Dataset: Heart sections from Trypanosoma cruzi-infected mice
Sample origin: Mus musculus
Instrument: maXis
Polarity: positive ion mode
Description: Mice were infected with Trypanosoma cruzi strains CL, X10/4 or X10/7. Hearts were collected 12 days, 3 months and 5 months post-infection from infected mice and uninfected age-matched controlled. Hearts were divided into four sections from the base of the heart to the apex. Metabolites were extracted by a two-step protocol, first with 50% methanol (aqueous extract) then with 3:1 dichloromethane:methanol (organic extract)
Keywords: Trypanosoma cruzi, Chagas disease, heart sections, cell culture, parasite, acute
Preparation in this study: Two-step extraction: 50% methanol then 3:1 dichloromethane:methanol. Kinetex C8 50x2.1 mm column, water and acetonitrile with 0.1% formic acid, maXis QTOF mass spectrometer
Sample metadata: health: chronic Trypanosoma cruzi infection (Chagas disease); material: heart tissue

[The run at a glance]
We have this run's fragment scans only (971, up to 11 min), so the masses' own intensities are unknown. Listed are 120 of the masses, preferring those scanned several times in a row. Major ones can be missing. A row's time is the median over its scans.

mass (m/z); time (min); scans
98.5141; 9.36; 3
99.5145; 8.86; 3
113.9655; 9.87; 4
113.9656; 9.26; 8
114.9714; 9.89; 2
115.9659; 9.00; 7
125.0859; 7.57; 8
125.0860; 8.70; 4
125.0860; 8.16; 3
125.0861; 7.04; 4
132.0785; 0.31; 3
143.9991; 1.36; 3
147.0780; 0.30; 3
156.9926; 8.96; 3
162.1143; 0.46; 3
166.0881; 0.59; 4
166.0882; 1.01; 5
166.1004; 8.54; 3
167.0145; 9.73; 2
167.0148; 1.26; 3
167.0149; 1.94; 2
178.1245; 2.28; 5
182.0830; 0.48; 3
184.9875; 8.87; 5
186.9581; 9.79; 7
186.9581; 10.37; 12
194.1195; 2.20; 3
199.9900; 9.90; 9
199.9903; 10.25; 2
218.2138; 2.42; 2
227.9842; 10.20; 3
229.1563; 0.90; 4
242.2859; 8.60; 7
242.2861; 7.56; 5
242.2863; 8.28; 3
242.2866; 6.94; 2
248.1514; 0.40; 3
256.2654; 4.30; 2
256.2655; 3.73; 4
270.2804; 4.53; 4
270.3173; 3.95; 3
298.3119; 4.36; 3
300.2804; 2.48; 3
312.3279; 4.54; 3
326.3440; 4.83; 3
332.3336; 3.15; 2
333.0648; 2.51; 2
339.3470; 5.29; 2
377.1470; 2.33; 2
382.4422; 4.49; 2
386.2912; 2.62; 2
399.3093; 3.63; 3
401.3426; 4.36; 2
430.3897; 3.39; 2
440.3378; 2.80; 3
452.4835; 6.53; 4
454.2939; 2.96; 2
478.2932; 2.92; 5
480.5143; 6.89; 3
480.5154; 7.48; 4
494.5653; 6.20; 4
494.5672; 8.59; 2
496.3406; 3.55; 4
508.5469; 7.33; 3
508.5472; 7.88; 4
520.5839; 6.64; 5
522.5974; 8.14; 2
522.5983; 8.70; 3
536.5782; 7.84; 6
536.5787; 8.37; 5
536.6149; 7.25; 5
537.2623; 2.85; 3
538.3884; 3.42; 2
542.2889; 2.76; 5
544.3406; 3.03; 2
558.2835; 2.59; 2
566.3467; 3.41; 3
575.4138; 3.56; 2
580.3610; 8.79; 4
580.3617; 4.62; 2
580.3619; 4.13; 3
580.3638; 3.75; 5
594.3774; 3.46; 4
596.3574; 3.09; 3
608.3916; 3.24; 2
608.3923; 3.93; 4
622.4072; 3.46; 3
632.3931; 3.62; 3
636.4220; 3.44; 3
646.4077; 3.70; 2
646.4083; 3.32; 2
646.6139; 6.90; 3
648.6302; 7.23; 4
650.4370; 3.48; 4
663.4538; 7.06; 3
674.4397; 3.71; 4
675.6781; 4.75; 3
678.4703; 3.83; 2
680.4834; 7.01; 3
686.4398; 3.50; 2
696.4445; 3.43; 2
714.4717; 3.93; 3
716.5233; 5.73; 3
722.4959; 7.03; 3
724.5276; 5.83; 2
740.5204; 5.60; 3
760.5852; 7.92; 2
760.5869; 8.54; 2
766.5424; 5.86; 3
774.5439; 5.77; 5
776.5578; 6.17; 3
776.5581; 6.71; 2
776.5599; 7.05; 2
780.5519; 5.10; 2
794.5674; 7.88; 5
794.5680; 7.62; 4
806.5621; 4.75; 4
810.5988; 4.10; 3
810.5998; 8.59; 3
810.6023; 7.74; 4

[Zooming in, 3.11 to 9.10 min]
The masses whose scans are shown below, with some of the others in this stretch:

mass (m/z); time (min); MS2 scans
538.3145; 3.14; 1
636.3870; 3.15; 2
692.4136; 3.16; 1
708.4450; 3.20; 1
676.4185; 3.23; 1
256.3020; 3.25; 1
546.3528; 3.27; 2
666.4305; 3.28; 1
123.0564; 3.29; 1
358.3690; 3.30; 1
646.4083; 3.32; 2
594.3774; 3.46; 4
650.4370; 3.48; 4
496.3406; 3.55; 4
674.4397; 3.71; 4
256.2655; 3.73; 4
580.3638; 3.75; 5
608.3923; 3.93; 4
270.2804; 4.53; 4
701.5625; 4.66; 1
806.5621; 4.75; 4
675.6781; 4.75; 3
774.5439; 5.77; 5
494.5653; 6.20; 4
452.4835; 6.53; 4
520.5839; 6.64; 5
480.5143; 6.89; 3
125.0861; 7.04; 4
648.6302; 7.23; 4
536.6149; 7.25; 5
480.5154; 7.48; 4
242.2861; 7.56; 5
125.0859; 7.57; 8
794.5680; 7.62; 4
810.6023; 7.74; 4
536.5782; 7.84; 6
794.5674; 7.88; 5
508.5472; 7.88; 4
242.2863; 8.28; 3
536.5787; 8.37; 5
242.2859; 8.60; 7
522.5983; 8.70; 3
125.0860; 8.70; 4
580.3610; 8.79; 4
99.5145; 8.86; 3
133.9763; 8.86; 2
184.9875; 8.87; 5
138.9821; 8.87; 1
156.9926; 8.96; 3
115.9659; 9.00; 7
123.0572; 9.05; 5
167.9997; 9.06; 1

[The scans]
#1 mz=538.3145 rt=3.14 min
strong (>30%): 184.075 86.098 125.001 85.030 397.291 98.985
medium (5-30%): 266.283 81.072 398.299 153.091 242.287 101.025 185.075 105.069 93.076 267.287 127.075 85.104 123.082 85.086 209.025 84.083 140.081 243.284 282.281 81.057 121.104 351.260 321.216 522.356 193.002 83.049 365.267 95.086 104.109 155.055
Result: Best ion formula, uncertain: C25H49NO9P+.
Peaks:
398.299: C19H45NO5P+
397.291: C23H41O5+
365.267: C22H37O4+
282.281: C18H36NO+
266.283: C18H36N+
242.287: C16H36N+
155.055: C4H11O6+
153.091: C9H13O2+
127.075: C7H11O2+
123.082: C8H11O+
105.069: C8H9+
101.025: C4H5O3+
98.985: H4O4P+
95.086: C7H11+
86.098: C5H12N+
85.030: C4H5O2+
83.049: C5H7O+

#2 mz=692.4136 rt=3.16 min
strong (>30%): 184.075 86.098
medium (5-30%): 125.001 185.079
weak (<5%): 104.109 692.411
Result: Likely formula C34H62NO11P ([M+H]+, ion C34H63NO11P+).
Peaks:
692.411: C34H63NO11P+ (precursor)
86.098: C5H12N+

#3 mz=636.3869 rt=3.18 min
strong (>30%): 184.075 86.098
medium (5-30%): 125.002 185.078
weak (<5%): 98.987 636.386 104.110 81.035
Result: Best ion formula, uncertain: C31H59NO10P+.
Peaks:
86.098: C5H12N+

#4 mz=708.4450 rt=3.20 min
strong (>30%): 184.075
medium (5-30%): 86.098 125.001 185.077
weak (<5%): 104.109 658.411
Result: Best ion formula, uncertain: C35H67NO11P+.
Peaks:
86.098: C5H12N+

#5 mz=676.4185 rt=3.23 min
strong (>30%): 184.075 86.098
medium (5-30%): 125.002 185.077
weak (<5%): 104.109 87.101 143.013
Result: A weak lead: PC 26:3;O2, C34H62NO10P, [M+H]+.
Peaks:
86.098: C5H12N+

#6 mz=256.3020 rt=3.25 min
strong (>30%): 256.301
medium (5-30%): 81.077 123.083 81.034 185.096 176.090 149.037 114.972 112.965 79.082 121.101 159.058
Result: Best ion formula, uncertain: C17H38N+. A better scan would help confirm this.

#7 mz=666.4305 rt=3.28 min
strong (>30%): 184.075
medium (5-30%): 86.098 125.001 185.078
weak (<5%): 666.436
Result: A weak lead: PC 25:1;O2, C33H64NO10P, [M+H]+.
Peaks:
666.436: C33H65NO10P+ (precursor)
86.098: C5H12N+

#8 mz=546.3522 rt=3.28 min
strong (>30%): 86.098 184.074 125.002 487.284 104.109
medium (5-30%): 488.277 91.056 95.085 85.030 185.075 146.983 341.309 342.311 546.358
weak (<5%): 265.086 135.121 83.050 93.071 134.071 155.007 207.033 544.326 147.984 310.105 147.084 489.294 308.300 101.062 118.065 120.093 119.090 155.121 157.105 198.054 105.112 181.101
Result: Probably LPC 18:0, C26H54NO7P, as [M+Na]+.
Peaks:
546.358: C26H54NNaO7P+ (precursor)
488.277: C22H44NNaO7P+
487.284: C23H45NaO7P+
95.085: C7H11+
93.071: C7H9+
91.056: C7H7+
86.098: C5H12N+
85.030: C4H5O2+
83.050: C5H7O+

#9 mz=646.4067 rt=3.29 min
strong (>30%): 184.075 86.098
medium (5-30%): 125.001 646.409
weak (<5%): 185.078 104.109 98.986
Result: Best ion formula, uncertain: C33H61NO9P+.
Peaks:
646.409: C33H61NO9P+ (precursor)
86.098: C5H12N+

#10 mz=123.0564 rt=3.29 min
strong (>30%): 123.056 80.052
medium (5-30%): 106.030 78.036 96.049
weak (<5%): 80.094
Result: Ion formula C6H7N2O+; adduct and structure open. A better scan would help confirm this.

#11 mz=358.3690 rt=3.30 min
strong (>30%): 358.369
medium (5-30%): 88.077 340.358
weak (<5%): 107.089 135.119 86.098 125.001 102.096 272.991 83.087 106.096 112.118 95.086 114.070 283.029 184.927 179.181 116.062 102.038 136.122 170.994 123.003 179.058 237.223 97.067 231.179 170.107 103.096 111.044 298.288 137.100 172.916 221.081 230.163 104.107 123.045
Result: Best ion formula, uncertain: C22H48NO2+. A better scan would help confirm this.
Peaks:
358.369: C22H48NO2+ (precursor)
340.358: C22H46NO+
179.181: C13H23+
135.119: C10H15+
104.107: C5H14NO+
95.086: C7H11+
88.077: C4H10NO+
86.098: C5H12N+
83.087: C6H11+

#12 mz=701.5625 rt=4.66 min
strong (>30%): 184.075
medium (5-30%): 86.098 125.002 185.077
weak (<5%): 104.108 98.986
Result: [M+H]+ of SM 34:2;O2, C39H77N2O6P (rule-based lipid annotation). Only the total of carbons and double bonds is known.
Peaks:
86.098: C5H12N+

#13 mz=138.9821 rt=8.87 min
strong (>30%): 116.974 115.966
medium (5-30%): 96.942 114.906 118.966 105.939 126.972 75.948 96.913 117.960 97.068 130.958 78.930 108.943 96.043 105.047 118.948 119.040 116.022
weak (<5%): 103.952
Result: Reads as inorganic or metal-containing ion. A better scan would help confirm this.

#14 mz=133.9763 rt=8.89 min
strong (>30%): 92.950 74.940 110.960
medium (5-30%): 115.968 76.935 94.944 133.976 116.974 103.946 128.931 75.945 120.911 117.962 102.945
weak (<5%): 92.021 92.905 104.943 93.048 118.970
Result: Reads as inorganic or metal-containing ion.

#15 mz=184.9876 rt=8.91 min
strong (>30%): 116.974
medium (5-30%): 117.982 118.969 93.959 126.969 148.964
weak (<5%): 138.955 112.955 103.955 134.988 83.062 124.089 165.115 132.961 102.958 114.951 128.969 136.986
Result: Reads as inorganic or metal-containing ion. A better scan would help confirm this.

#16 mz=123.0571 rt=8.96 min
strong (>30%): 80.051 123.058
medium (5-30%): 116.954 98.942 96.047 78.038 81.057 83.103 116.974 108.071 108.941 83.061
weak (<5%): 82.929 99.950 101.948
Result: Mass differences fit HCN to 96.047, HNCO to 80.051. Small ions: 80.051 C5H6N+.

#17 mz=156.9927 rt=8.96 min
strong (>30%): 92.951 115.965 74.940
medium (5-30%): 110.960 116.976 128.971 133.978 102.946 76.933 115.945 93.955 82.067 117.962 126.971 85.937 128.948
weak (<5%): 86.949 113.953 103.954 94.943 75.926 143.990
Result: Reads as inorganic or metal-containing ion.

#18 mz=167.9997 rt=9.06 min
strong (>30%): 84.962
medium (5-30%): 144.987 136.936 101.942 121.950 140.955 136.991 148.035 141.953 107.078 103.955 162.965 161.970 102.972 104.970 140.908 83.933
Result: Reads as inorganic or metal-containing ion. A better scan would help confirm this.

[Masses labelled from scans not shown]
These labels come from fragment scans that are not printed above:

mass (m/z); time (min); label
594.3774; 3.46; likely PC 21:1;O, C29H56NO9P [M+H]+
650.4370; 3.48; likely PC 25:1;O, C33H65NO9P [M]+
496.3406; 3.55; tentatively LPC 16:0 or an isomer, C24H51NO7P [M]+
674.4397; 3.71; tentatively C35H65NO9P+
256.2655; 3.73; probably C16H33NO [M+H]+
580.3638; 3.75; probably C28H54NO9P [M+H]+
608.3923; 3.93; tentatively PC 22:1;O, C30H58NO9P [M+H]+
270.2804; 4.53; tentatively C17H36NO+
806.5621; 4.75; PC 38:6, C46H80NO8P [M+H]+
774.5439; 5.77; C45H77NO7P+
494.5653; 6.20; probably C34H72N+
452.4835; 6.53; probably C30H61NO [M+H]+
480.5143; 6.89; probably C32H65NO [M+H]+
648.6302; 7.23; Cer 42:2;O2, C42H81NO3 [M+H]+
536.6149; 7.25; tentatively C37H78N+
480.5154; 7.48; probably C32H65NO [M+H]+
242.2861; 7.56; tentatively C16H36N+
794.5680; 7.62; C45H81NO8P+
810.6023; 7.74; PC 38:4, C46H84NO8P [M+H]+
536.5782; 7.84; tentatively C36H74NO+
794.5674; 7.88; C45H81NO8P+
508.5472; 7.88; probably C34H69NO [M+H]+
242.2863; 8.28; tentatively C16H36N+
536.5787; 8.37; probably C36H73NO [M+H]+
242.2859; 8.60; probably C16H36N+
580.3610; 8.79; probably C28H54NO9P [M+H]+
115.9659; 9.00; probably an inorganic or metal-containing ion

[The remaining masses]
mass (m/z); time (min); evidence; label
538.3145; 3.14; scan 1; tentatively C25H49NO9P+
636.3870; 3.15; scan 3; tentatively C31H59NO10P+
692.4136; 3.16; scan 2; probably C34H62NO11P [M+H]+
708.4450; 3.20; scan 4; tentatively C35H67NO11P+
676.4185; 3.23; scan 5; tentatively PC 26:3;O2, C34H62NO10P [M+H]+
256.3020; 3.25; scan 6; tentatively C17H38N+
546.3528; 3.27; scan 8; likely LPC 18:0, C26H54NO7P [M+Na]+
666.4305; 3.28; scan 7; tentatively PC 25:1;O2, C33H64NO10P [M+H]+
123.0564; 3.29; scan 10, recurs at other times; probably C6H7N2O+ (perhaps background, or a peak's tail)
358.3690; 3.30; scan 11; tentatively C22H48NO2+
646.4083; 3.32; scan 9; tentatively C33H61NO9P+
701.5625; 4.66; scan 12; SM 34:2;O2, C39H77N2O6P [M+H]+
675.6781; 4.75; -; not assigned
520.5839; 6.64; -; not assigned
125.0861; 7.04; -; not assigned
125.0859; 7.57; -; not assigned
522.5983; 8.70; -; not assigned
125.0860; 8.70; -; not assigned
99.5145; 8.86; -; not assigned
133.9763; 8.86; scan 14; probably an inorganic or metal-containing ion
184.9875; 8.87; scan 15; probably an inorganic or metal-containing ion
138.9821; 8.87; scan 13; probably an inorganic or metal-containing ion
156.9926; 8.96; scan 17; probably an inorganic or metal-containing ion
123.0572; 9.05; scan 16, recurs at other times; not assigned (perhaps background, or a peak's tail)
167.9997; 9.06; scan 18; probably an inorganic or metal-containing ion